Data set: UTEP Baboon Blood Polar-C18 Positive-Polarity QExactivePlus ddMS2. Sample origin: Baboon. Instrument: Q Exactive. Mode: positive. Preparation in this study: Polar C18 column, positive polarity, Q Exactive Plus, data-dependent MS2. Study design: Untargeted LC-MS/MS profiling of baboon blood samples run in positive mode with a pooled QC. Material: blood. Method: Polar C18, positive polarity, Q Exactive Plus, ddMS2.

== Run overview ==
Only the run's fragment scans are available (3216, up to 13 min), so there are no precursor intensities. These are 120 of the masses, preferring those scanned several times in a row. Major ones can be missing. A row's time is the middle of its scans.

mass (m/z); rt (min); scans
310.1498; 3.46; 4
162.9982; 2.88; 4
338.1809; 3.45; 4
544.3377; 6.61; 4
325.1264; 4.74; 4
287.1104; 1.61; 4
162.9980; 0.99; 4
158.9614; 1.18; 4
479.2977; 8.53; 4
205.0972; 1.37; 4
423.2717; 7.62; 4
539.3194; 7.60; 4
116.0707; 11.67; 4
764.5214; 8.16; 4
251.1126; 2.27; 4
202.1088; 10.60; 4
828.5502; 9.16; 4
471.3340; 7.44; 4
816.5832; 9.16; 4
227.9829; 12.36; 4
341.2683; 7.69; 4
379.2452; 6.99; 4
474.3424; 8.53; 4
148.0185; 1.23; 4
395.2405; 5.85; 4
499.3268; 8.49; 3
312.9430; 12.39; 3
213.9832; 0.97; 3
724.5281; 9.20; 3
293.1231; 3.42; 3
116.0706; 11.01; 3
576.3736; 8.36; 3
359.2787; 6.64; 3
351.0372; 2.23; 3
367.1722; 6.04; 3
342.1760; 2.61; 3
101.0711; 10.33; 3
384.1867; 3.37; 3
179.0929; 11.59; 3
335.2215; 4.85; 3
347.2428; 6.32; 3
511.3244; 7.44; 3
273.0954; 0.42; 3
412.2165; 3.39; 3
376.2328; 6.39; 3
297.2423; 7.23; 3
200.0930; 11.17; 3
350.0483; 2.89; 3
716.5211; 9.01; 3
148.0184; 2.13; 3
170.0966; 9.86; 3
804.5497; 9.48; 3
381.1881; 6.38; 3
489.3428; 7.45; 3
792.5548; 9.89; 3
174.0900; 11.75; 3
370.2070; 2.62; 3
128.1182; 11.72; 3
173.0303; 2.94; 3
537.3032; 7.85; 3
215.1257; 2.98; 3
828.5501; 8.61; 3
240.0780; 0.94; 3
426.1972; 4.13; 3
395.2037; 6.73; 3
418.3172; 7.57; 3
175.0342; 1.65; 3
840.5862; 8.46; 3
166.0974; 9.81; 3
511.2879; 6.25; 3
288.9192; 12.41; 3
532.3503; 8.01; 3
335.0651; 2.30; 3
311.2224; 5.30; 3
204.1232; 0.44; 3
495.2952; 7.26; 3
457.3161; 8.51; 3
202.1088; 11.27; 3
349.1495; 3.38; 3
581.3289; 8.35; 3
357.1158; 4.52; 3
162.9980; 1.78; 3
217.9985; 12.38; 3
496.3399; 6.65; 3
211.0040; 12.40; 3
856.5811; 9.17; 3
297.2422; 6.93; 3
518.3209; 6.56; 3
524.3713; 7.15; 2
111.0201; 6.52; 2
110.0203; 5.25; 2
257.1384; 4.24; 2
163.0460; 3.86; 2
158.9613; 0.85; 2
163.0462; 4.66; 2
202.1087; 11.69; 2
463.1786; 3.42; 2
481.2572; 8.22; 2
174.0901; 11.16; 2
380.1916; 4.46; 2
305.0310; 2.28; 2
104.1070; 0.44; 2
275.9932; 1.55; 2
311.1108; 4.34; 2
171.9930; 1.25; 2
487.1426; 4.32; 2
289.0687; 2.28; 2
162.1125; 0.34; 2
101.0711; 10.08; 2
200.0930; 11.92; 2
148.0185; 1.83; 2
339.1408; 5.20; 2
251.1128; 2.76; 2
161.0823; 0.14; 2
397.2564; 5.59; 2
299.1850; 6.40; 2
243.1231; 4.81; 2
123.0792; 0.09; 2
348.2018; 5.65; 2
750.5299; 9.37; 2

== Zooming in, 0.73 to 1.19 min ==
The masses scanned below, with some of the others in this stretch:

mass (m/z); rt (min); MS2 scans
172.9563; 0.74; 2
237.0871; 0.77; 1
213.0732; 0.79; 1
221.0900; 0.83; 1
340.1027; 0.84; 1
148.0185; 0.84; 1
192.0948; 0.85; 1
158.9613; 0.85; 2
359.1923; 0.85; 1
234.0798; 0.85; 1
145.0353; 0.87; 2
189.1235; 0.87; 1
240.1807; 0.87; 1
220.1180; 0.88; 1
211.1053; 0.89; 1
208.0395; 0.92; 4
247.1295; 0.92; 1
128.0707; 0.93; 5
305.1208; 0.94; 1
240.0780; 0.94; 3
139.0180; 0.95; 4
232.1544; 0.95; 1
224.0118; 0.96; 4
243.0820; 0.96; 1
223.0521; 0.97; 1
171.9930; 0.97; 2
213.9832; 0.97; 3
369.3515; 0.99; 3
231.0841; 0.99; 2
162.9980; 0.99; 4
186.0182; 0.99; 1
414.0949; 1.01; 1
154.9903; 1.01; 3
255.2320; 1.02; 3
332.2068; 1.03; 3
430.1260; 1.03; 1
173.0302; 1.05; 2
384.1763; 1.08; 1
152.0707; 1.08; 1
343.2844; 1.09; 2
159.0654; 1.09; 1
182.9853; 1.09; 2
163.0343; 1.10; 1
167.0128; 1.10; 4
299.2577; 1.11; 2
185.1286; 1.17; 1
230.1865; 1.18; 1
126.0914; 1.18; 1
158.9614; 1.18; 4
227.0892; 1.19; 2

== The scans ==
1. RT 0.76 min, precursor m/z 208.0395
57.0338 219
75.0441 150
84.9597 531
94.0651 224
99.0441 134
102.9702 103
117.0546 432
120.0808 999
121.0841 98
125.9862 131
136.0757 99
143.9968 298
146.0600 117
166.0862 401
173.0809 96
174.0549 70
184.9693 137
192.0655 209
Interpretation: Small ions: 117.0546 C5H9O3+, 75.0441 C3H7O2+, 57.0338 C3H5O+.

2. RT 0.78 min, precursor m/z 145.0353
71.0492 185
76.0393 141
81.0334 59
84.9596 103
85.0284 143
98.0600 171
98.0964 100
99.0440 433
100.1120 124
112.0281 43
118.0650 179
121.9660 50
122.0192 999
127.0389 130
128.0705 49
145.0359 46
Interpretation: Small ions: 99.0440 C5H7O2+, 85.0284 C4H5O2+, 81.0334 C5H5O+, 76.0393 C2H6NO2+, 71.0492 C4H7O+.

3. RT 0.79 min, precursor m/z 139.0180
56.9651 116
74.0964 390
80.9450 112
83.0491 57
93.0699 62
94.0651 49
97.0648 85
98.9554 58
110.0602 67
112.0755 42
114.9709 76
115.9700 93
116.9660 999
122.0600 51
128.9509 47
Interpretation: No annotation.

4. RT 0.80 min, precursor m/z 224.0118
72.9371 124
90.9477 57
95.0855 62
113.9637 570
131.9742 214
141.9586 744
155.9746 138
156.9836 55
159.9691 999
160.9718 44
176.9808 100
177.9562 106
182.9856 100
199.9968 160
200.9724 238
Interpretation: Reads as inorganic or metal-containing ion.

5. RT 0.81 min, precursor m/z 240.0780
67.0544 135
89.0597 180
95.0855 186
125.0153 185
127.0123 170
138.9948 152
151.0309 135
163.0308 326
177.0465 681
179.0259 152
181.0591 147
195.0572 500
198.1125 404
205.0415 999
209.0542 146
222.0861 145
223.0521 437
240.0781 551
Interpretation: Ion formula probably C12H15ClNO2+.
Peaks: 67.0544 C5H7+; 95.0855 C7H11+; 125.0153 C7H6Cl+; 138.9948 C7H4ClO+; 151.0309 C9H8Cl+; 163.0308 C10H8Cl+; 177.0465 C11H10Cl+; 179.0259 C10H8ClO+; 195.0572 C11H12ClO+; 205.0415 C12H10ClO+; 223.0521 C12H12ClO2+; 240.0781 C12H15ClNO2+ precursor
Ranked candidates: Hydroxynorketamine, NC1(c2ccccc2Cl)CCCC(O)C1=O as [M+H]+: 0.22; 3-[(4-chlorophenyl)methylidene]pentane-2,4-dione, CC(=O)C(=Cc1ccc(Cl)cc1)C(C)=O as [M+NH4]+: 0.06; other: 0.72

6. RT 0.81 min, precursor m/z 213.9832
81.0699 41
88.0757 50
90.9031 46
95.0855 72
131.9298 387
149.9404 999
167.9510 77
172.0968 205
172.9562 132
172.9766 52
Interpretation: No confident match or formula.

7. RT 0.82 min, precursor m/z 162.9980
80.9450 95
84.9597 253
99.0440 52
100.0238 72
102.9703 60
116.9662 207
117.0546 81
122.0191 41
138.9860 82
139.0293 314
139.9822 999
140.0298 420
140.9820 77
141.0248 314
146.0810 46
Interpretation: Reads as inorganic or metal-containing ion.

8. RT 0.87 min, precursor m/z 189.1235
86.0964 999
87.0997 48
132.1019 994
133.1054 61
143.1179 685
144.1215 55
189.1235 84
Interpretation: C8H17N2O3+; most likely C8H16N2O3 as [M+H]+. No structure assigned. Class: Carboxylic acids and derivatives.
Peaks: 86.0964 C5H12N+; 132.1019 C6H14NO2+; 143.1179 C7H15N2O+; 189.1235 C8H17N2O3+ precursor
Ranked candidates for C8H16N2O3 [M+H]+: Gly-Ile, CCC(C)C(NC(=O)CN)C(=O)O: 0.15; Gly-Leu, CC(C)CC(NC(=O)CN)C(=O)O: 0.12; other: 0.73

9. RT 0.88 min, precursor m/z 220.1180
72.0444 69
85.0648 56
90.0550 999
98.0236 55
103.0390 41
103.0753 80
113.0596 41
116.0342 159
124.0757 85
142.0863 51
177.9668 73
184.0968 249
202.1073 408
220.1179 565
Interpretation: [M+H]+ of pantothenic acid (C9H17NO5); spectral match. CC(C)(CO)C(O)C(=O)NCCC(=O)O.
Peaks: 72.0444 C3H6NO+; 85.0648 C5H9O+; 90.0550 C3H8NO2+; 98.0236 C4H4NO2+; 103.0753 C5H11O2+ (*C(O)C(C)(C)CO); 113.0596 C6H9O2+; 116.0342 C4H6NO3+ (*C(=O)NCCC(=O)O); 124.0757 C7H10NO+; 142.0863 C7H12NO2+; 184.0968 C9H14NO3+; 202.1073 C9H16NO4+; 220.1179 C9H18NO5+ precursor

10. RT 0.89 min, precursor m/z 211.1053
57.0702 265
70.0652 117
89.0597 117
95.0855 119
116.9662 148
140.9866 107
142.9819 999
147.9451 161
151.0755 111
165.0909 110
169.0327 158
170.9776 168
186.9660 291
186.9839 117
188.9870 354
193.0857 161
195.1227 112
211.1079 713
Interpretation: Comes out with scan 8, and the two masses fit one molecule, C8H16N2O3, as [M+H]+ there and [M+Na]+ here. From this scan alone: Small ions: 89.0597 C4H9O2+, 70.0652 C4H8N+, 57.0702 C4H9+.

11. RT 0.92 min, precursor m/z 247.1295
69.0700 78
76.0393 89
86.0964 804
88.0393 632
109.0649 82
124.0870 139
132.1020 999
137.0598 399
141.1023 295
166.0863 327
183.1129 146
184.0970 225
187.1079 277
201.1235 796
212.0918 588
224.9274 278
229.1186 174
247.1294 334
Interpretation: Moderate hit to aspartylleucine, CC(C)CC(NC(=O)C(N)CC(=O)O)C(=O)O; C10H18N2O5 as [M+H]+. The formula is firmer than the structure.
Peaks: 69.0700 C5H9+; 86.0964 C5H12N+; 88.0393 C3H6NO2+; 132.1020 C6H14NO2+; 141.1023 C7H13N2O+; 166.0863 C9H12NO2+; 183.1129 C9H15N2O2+; 184.0970 C9H14NO3+; 187.1079 C8H15N2O3+; 201.1235 C9H17N2O3+; 212.0918 C10H14NO4+; 229.1186 C10H17N2O4+; 247.1294 C10H19N2O5+ precursor

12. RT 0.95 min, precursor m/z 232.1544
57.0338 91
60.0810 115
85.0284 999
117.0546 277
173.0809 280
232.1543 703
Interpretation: C11H21NO4, seen as [M+H]+: CAR 4:0.
Peaks: 60.0810 C3H10N+; 85.0284 C4H5O2+; 173.0809 C8H13O4+; 232.1543 C11H22NO4+ precursor

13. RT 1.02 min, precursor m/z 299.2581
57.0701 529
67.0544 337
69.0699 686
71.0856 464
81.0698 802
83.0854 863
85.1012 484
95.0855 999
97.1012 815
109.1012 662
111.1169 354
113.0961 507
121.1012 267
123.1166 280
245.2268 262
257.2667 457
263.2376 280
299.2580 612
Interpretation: The ion is C18H35O3+.
Peaks: 57.0701 C4H9+; 67.0544 C5H7+; 69.0699 C5H9+; 71.0856 C5H11+; 81.0698 C6H9+; 83.0854 C6H11+; 85.1012 C6H13+; 95.0855 C7H11+; 97.1012 C7H13+; 109.1012 C8H13+; 111.1169 C8H15+; 113.0961 C7H13O+; 121.1012 C9H13+; 123.1166 C9H15+; 245.2268 C18H29+; 263.2376 C18H31O+; 299.2580 C18H35O3+ precursor

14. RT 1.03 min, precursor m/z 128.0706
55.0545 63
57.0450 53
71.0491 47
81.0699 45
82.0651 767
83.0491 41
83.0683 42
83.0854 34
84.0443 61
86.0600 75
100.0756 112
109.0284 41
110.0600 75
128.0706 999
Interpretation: The ion is C6H10NO2+.
Peaks: 55.0545 C4H7+; 71.0491 C4H7O+; 82.0651 C5H8N+; 83.0491 C5H7O+; 84.0443 C4H6NO+; 86.0600 C4H8NO+; 100.0756 C5H10NO+; 110.0600 C6H8NO+; 128.0706 C6H10NO2+ precursor

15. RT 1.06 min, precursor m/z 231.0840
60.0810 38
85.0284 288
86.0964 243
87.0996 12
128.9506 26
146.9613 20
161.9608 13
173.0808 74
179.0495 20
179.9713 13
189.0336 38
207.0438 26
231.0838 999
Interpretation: Small ions: 60.0810 C3H10N+.

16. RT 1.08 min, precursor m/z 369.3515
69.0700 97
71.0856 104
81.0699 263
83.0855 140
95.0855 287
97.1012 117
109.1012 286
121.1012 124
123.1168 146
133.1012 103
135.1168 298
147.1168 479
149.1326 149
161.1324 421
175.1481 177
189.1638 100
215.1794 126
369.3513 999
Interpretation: The ion is C27H45+. Class: Steroids and steroid derivatives.
Peaks: 69.0700 C5H9+; 71.0856 C5H11+; 81.0699 C6H9+; 83.0855 C6H11+; 95.0855 C7H11+; 97.1012 C7H13+; 109.1012 C8H13+; 121.1012 C9H13+; 123.1168 C9H15+; 133.1012 C10H13+; 135.1168 C10H15+; 147.1168 C11H15+; 149.1326 C11H17+; 161.1324 C12H17+; 175.1481 C13H19+; 189.1638 C14H21+; 215.1794 C16H23+; 369.3513 C27H45+ precursor

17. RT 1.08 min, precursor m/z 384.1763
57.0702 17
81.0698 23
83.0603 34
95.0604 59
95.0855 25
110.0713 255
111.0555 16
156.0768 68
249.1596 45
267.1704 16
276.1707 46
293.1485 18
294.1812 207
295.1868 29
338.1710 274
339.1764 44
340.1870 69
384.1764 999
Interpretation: Best formula C17H25N3O7 as [M+H]+; not identified further.
Peaks: 57.0702 C4H9+; 81.0698 C6H9+; 83.0603 C4H7N2+; 95.0604 C5H7N2+; 95.0855 C7H11+; 110.0713 C5H8N3+; 111.0555 C5H7N2O+; 156.0768 C6H10N3O2+; 249.1596 C14H21N2O2+; 267.1704 C14H23N2O3+; 276.1707 C15H22N3O2+; 293.1485 C15H21N2O4+; 294.1812 C15H24N3O3+; 338.1710 C16H24N3O5+; 340.1870 C16H26N3O5+; 384.1764 C17H26N3O7+ precursor

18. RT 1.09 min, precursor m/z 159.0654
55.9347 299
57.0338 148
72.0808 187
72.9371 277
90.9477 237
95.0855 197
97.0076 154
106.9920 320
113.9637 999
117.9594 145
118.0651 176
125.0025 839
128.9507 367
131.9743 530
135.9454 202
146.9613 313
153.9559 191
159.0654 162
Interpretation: Ion formula probably C7H11O4+. This spectrum alone may not be enough to confirm it. Some main peaks are unassigned, so the spectrum may be mixed.

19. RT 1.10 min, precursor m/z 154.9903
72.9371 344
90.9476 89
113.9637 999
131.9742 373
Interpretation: Reads as inorganic or metal-containing ion.

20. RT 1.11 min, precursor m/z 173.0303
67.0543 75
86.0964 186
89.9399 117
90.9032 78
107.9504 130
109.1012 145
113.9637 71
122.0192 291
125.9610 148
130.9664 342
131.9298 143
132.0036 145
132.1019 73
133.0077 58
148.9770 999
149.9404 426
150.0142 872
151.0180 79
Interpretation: Reads as inorganic or metal-containing ion. This scan alone may not settle the call.

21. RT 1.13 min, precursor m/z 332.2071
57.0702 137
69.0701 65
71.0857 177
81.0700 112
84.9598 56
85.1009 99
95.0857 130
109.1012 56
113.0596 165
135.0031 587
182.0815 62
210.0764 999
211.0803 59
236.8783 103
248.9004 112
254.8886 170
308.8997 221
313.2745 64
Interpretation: Small ions: 113.0596 C6H9O2+, 109.1012 C8H13+, 95.0857 C7H11+, 85.1009 C6H13+, 81.0700 C6H9+, 71.0857 C5H11+, 69.0701 C5H9+, 57.0702 C4H9+.

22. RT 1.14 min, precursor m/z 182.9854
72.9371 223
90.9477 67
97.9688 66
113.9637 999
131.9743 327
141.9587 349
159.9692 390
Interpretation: Reads as inorganic or metal-containing ion.

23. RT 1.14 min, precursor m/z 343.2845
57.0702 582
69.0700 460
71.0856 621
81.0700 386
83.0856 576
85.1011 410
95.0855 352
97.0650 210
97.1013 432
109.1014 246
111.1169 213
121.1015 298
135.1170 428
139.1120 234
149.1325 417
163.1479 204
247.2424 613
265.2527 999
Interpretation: Tentatively 9-acetyloxyoctadecanoic acid, CCCCCCCCCC(CCCCCCCC(=O)O)OC(C)=O or a related isomer (C20H38O4, [M+H]+).
Peaks: 57.0702 C4H9+; 69.0700 C5H9+; 71.0856 C5H11+; 81.0700 C6H9+; 83.0856 C6H11+; 85.1011 C6H13+; 95.0855 C7H11+; 97.0650 C6H9O+; 97.1013 C7H13+; 109.1014 C8H13+; 111.1169 C8H15+; 121.1015 C9H13+; 135.1170 C10H15+; 139.1120 C9H15O+; 149.1325 C11H17+; 163.1479 C12H19+; 247.2424 C18H31+; 265.2527 C18H33O+
Ranked candidates for C20H38O4 [M+H]+: 9-acetyloxyoctadecanoic acid, CCCCCCCCCC(CCCCCCCC(=O)O)OC(C)=O: 0.05; 12-acetyloxyoctadecanoic acid, CCCCCCC(CCCCCCCCCCC(=O)O)OC(C)=O: 0.05; 8-acetyloxyoctadecanoic acid, CCCCCCCCCCC(CCCCCCC(=O)O)OC(C)=O: 0.05; 10-acetyloxyoctadecanoic acid, CCCCCCCCC(CCCCCCCCC(=O)O)OC(C)=O: 0.03; other: 0.82

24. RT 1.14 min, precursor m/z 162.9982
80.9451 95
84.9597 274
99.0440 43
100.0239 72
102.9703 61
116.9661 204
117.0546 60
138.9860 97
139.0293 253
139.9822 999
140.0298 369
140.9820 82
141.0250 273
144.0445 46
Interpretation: Reads as inorganic or metal-containing ion.

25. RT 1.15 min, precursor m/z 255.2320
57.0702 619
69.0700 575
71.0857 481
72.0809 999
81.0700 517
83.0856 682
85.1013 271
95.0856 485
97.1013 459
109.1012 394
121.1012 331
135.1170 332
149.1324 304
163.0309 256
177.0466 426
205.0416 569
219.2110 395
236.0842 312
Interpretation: The ion is C16H31O2+. Class: Fatty Acyls.
Peaks: 57.0702 C4H9+; 69.0700 C5H9+; 71.0857 C5H11+; 81.0700 C6H9+; 83.0856 C6H11+; 85.1013 C6H13+; 95.0856 C7H11+; 97.1013 C7H13+; 109.1012 C8H13+; 121.1012 C9H13+; 135.1170 C10H15+; 219.2110 C16H27+

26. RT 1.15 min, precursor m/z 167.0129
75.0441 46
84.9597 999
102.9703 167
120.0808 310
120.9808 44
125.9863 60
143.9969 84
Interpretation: Likely calcium adduct ion: CaC5H7N2O2+.

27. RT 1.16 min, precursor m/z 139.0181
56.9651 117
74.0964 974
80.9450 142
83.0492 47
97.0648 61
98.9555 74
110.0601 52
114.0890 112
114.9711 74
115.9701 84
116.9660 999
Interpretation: No annotation.

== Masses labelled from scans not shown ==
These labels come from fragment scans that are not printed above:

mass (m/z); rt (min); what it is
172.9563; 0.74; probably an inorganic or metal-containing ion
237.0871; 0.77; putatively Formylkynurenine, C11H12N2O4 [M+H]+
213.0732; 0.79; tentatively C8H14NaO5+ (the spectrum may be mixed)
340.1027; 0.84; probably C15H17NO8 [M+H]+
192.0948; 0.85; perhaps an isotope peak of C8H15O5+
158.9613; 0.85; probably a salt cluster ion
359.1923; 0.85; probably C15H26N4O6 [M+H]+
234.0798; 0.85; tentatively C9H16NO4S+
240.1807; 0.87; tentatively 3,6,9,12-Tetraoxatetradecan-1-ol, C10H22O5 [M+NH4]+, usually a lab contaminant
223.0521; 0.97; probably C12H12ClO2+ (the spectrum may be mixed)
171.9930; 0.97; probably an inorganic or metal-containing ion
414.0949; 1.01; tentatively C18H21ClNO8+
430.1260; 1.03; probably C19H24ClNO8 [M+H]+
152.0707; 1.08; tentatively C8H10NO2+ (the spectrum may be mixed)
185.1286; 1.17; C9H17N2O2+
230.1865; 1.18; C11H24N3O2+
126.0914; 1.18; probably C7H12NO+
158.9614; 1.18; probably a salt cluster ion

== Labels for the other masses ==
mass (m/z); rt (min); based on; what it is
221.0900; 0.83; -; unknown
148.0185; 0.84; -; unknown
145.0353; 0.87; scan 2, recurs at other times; unknown (perhaps background, or a peak's tail)
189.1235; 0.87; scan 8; probably C8H16N2O3 [M+H]+
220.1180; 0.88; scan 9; putatively pantothenic acid, C9H17NO5 [M+H]+
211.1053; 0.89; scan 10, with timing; probably [M+Na]+ of the molecule that gives 189.1235 (C8H16N2O3)
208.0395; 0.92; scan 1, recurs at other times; unknown (perhaps background, or a peak's tail)
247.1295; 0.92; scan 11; tentatively aspartylleucine or an isomer, C10H18N2O5 [M+H]+
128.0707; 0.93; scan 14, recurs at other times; C6H10NO2+ (perhaps background, or a peak's tail)
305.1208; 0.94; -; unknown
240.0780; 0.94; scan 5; tentatively C12H15ClNO2+
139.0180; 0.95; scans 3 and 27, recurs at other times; unknown (perhaps background, or a peak's tail)
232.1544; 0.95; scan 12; putatively CAR 4:0, C11H21NO4 [M+H]+
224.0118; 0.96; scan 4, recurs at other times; probably an inorganic or metal-containing ion (perhaps background, or a peak's tail)
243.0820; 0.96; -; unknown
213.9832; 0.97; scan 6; unknown
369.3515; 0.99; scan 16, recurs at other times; C27H45+ (perhaps background, or a peak's tail)
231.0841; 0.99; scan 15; unknown
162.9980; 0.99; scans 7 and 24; probably an inorganic or metal-containing ion
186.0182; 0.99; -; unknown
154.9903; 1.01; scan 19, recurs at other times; probably an inorganic or metal-containing ion (perhaps background, or a peak's tail)
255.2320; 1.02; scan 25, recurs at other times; C16H31O2+ (perhaps background, or a peak's tail)
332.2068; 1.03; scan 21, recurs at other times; unknown (perhaps background, or a peak's tail)
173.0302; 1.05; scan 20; probably an inorganic or metal-containing ion
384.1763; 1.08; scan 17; probably C17H25N3O7 [M+H]+
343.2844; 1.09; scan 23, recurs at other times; tentatively 9-acetyloxyoctadecanoic acid or an isomer, C20H38O4 [M+H]+ (perhaps background, or a peak's tail)
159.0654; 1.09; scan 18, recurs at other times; tentatively C7H11O4+ (the spectrum may be mixed) (perhaps background, or a peak's tail)
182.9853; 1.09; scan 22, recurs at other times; probably an inorganic or metal-containing ion (perhaps background, or a peak's tail)
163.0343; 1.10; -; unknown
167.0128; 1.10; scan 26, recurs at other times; probably a calcium adduct ion (perhaps background, or a peak's tail)
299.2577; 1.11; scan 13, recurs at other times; C18H35O3+ (perhaps background, or a peak's tail)
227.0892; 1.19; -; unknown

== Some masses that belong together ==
- At 0.87 min, 2 masses probably come from one molecule, C8H16N2O3: 189.1235 [M+H]+ and 211.1053 [M+Na]+.